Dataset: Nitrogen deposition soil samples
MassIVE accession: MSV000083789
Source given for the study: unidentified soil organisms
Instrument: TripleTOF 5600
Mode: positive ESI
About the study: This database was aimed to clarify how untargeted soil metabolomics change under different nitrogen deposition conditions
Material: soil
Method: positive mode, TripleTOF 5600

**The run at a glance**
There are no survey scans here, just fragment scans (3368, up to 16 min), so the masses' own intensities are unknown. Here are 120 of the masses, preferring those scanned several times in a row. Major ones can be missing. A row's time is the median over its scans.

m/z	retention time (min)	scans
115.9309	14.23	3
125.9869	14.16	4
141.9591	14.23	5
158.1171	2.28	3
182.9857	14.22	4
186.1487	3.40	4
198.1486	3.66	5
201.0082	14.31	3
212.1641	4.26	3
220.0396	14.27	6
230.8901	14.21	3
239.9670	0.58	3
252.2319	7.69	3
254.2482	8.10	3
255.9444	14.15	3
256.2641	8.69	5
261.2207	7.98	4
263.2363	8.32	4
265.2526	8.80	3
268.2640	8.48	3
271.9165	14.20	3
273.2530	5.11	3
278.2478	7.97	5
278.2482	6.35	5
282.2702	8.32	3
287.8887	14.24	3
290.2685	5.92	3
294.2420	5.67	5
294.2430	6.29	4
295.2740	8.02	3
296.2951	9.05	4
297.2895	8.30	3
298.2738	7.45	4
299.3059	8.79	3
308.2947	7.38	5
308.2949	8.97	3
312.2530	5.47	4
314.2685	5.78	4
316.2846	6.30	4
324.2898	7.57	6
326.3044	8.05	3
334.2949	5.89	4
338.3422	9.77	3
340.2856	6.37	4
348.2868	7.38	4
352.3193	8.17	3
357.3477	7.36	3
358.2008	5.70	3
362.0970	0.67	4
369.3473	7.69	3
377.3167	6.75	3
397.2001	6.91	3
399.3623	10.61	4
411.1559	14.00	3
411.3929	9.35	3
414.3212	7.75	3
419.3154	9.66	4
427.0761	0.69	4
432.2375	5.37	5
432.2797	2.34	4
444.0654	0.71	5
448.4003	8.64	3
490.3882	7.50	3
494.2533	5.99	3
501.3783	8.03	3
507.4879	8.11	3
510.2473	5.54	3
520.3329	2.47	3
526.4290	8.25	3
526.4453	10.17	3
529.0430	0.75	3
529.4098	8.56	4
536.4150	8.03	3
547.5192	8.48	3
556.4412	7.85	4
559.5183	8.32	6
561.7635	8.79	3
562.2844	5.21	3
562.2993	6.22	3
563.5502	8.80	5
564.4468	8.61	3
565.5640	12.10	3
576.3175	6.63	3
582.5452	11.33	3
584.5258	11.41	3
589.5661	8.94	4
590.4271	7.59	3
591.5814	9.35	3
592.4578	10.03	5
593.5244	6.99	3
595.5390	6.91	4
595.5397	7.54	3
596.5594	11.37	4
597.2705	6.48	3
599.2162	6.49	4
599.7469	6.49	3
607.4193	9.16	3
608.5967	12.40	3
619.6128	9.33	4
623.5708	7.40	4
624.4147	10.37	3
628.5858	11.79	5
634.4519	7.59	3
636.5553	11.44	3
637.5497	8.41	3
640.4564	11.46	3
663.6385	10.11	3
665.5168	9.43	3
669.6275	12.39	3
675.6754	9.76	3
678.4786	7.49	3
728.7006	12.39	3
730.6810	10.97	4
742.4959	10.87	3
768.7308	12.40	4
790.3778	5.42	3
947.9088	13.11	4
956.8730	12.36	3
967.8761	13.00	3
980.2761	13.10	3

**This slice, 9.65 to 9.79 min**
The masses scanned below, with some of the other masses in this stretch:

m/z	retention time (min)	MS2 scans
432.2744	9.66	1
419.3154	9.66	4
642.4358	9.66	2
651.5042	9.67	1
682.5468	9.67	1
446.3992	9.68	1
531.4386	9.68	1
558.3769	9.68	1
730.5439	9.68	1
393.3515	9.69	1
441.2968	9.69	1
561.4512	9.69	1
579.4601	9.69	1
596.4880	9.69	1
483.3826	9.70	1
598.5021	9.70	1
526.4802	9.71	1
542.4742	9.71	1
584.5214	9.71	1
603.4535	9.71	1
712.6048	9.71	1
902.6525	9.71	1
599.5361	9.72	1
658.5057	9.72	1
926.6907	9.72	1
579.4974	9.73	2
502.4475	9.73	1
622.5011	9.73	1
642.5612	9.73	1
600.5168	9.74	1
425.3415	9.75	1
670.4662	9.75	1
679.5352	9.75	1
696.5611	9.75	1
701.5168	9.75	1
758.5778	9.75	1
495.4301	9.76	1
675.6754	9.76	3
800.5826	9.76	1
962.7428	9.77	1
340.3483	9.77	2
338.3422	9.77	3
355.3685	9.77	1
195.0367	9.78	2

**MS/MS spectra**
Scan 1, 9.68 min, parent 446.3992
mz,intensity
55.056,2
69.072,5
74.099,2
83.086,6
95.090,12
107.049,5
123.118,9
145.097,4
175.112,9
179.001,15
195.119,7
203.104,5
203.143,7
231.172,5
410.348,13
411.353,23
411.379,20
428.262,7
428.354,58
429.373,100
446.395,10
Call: Best ion formula, uncertain: C29H52NO2+.

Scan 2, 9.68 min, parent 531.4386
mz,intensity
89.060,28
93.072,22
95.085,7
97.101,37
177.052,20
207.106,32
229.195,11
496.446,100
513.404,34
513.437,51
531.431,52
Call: Low-mass fragments fit 97.101 C7H13+, 89.060 C4H9O2+. No formula scored well. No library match.

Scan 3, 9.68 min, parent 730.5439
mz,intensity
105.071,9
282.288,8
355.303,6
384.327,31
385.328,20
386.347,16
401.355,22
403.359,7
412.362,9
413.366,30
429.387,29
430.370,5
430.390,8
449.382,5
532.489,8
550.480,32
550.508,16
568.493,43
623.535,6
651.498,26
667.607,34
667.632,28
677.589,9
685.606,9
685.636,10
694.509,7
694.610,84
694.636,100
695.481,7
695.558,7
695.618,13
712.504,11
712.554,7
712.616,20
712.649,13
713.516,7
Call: Neutral losses: C6H10O5 to 568.493, C6H12O6 to 550.480. Low-mass fragments fit 105.071 C8H9+. No formula scored well. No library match.

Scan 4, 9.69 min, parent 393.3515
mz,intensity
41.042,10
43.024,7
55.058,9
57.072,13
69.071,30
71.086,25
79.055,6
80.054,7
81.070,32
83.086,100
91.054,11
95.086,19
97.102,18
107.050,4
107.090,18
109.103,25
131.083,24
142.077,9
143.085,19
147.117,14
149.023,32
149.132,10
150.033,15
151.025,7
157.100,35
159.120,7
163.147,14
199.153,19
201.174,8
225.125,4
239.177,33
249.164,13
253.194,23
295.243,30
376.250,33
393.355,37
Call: Best ion formula, uncertain: C29H45+. Confidence 0.60.
Possible structures (probability): C=C(C)C(CC)CCC(C)C1CCC2C3C(O)C=C4CC(O)CCC4(C)C3CCC12C as [M+H-2H2O]+ (7%) | C=C(CCC(C)C1CCC2C3C(O)C=C4CC(O)CCC4(C)C3CCC12C)C(C)CC as [M+H-2H2O]+ (4%) | C#CC1=CC2=CCC3C(CCC4(C)C(C(C)CCCC(C)C)CCC34)C2(C)CC1 as [M+H]+ (3%) | other (86%)
Peaks: 393.355: C29H45+ precursor | 295.243: C22H31+ (C7H14 lost) | 253.194: C19H25+ (C10H20 lost) | 163.147: C12H19+ | 149.132: C11H17+ | 147.117: C11H15+ | 143.085: C11H11+ | 109.103: C8H13+ | 97.102: C7H13+ | 95.086: C7H11+ | 91.054: C7H7+ | 83.086: C6H11+ | 81.070: C6H9+ | 79.055: C6H7+ | 71.086: C5H11+ | 69.071: C5H9+

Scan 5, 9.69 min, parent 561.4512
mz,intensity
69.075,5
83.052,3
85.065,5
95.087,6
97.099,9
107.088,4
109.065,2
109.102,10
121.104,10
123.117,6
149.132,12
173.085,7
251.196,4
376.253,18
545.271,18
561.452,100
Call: Best ion formula, uncertain: C35H61O5+. A better scan would help confirm this.

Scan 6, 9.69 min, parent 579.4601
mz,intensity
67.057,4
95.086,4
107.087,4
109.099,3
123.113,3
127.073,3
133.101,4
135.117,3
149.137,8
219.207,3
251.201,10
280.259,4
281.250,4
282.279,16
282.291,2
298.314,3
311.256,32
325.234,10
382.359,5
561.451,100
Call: Best ion formula, uncertain: C35H63O6+.
Peaks: 561.451: C35H61O5+ (H2O lost) | 311.256: C19H35O3+ | 281.250: C18H33O2+ | 251.201: C16H27O2+

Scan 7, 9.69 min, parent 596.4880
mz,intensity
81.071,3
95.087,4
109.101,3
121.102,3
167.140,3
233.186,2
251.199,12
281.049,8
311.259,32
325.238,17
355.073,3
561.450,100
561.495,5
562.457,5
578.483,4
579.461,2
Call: Best ion formula, uncertain: C35H66NO6+.
Peaks: 561.450: C35H61O5+ (H2O + NH3 lost) | 325.238: C19H33O4+ | 311.259: C19H35O3+ | 251.199: C16H27O2+

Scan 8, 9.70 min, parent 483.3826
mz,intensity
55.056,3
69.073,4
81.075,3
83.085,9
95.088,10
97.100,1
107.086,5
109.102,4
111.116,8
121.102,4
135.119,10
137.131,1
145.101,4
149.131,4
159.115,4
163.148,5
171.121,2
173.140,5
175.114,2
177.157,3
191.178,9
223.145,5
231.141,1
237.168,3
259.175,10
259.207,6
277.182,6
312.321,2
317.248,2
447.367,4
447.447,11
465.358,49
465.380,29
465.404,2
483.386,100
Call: Best ion formula, uncertain: C32H51O3+.

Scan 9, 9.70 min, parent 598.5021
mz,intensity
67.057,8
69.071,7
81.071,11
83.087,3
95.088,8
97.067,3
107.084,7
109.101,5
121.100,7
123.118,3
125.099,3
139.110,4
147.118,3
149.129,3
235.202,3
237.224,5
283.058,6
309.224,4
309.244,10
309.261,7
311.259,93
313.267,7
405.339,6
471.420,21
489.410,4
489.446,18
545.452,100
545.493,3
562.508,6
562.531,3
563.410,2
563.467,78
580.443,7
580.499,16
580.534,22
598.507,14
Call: Likely formula C35H64O6 ([M+NH4]+, ion C35H68NO6+). Confidence 0.79.
Peaks: 598.507: C35H68NO6+ precursor | 580.499: C35H66NO5+ (H2O lost) | 563.467: C35H63O5+ (H2O + NH3 lost) | 471.420: C32H55O2+ | 311.259: C19H35O3+ | 309.244: C19H33O3+ | 109.101: C8H13+ | 81.071: C6H9+ | 69.071: C5H9+

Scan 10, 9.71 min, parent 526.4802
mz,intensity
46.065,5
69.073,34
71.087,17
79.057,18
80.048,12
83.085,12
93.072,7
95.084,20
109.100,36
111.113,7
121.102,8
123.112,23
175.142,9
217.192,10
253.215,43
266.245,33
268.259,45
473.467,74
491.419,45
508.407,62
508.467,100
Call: Low-mass fragments fit 121.102 C9H13+, 83.085 C6H11+. No formula scored well. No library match.

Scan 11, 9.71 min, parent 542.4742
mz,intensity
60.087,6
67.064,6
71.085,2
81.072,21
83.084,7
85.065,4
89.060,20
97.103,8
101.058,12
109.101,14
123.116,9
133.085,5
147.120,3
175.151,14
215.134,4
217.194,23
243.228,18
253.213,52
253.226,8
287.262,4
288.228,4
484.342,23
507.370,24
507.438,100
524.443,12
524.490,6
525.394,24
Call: Best ion formula, uncertain: C32H64NO5+. A better scan would help confirm this.

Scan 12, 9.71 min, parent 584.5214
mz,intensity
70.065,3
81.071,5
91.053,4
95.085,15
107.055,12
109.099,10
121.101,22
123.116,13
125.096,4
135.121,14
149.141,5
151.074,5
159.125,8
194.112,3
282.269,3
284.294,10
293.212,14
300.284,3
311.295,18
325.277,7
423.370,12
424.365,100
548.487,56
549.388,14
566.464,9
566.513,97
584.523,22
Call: Neutral losses: H2O to 566.513. Low-mass fragments fit 121.101 C9H13+, 81.071 C6H9+. No formula scored well. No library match.

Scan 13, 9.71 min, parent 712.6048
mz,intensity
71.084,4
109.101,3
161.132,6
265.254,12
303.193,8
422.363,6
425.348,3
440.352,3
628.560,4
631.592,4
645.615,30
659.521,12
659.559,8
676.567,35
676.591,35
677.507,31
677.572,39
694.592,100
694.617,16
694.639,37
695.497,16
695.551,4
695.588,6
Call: Neutral losses: H2O to 694.592, H2O + NH3 to 677.572. No formula scored well. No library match.

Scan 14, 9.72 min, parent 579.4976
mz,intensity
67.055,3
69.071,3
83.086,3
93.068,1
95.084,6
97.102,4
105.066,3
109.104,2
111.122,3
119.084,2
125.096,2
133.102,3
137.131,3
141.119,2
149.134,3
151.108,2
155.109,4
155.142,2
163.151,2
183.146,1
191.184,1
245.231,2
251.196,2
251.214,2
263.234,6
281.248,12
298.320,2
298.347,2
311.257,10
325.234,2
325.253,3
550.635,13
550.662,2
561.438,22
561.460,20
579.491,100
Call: Low-mass fragments fit 149.134 C11H17+, 133.102 C10H13+, 97.102 C7H13+, 83.086 C6H11+, 69.071 C5H9+, 67.055 C5H7+. No formula scored well. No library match.

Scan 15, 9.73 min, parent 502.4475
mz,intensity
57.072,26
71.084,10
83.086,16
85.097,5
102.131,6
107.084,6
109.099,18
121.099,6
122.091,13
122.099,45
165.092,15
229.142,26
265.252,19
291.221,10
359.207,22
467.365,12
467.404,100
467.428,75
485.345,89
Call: Best ion formula, uncertain: C29H60NO5+. Much of the strong signal is not assigned to this ion.

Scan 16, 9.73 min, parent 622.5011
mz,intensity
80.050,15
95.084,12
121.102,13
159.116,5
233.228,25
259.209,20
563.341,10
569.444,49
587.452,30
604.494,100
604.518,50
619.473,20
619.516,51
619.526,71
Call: Neutral losses: H2O to 604.494. Low-mass fragments fit 121.102 C9H13+, 80.050 C5H6N+. No formula scored well. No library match.

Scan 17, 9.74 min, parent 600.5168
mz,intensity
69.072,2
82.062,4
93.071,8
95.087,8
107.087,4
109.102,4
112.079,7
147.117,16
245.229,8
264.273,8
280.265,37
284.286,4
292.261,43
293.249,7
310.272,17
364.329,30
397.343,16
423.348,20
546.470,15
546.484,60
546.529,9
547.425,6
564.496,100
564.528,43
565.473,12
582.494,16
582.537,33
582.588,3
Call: Neutral losses: 2 H2O to 564.496, 3 H2O to 546.484. Low-mass fragments fit 147.117 C11H15+, 95.087 C7H11+, 93.071 C7H9+. No formula scored well. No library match.

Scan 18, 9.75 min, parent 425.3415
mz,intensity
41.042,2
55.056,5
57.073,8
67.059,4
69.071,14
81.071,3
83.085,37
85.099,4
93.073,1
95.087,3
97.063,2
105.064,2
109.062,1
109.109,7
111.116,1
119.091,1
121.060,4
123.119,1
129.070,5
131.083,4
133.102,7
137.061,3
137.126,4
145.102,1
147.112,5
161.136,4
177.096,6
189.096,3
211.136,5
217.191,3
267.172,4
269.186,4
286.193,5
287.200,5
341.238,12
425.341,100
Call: Best ion formula, uncertain: C29H45O2+. Confidence 0.84.
Peaks: 425.341: C29H45O2+ precursor | 287.200: C19H27O2+ (C10H18 lost) | 137.061: C8H9O2+ | 133.102: C10H13+ | 129.070: C10H9+ | 95.087: C7H11+ | 83.085: C6H11+ | 81.071: C6H9+ | 69.071: C5H9+ | 55.056: C4H7+

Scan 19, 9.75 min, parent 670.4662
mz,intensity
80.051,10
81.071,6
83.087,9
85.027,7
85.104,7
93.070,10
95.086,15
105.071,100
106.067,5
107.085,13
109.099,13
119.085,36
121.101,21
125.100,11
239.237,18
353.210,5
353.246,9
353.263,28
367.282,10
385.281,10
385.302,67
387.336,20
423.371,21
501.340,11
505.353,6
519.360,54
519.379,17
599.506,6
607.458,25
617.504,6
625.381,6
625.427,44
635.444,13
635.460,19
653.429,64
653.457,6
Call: Low-mass fragments fit 121.101 C9H13+, 105.071 C8H9+, 95.086 C7H11+, 83.087 C6H11+, 81.071 C6H9+. No formula scored well. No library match.

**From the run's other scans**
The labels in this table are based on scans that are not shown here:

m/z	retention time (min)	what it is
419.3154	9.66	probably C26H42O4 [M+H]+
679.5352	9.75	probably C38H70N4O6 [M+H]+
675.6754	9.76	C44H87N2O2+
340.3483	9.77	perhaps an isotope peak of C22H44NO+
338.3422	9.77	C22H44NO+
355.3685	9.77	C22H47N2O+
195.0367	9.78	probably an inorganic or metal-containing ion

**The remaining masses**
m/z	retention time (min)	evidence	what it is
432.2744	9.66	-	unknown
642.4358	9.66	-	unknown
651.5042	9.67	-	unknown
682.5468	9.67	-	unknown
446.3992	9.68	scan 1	tentatively C29H52NO2+
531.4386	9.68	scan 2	unknown
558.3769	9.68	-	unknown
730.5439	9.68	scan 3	unknown
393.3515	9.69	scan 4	tentatively C29H45+
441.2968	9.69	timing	probably [M+Na]+ of the molecule that gives 419.3154 (C26H42O4)
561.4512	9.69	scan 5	tentatively C35H61O5+
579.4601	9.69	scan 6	tentatively C35H63O6+
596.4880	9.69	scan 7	tentatively C35H66NO6+
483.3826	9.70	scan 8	tentatively C32H51O3+
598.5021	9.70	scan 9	probably C35H64O6 [M+NH4]+
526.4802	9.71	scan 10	unknown
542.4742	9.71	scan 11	tentatively C32H64NO5+
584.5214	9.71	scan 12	unknown
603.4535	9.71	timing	probably [M+Na]+ of the molecule that gives 598.5021 (C35H64O6)
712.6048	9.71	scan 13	unknown
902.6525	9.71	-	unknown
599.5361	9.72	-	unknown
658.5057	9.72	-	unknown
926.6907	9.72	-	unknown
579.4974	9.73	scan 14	unknown
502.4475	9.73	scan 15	tentatively C29H60NO5+ (the spectrum may be mixed)
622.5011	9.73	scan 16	unknown
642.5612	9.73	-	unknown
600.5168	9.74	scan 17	unknown
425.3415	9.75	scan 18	tentatively C29H45O2+
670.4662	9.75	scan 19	unknown
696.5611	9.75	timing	probably [M+NH4]+ of the molecule that gives 679.5352 (C38H70N4O6)
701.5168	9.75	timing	probably [M+Na]+ of the molecule that gives 679.5352 (C38H70N4O6)
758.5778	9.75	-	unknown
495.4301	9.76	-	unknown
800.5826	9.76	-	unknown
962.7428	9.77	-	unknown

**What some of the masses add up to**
- At 9.66 min, 2 masses probably come from one molecule, C26H42O4: 419.3154 [M+H]+ and 441.2968 [M+Na]+.
- At 9.70 min, 2 masses probably come from one molecule, C35H64O6: 598.5021 [M+NH4]+ and 603.4535 [M+Na]+.
- At 9.75 min, 3 masses probably come from one molecule, C38H70N4O6: 679.5352 [M+H]+, 701.5168 [M+Na]+ and 696.5611 [M+NH4]+.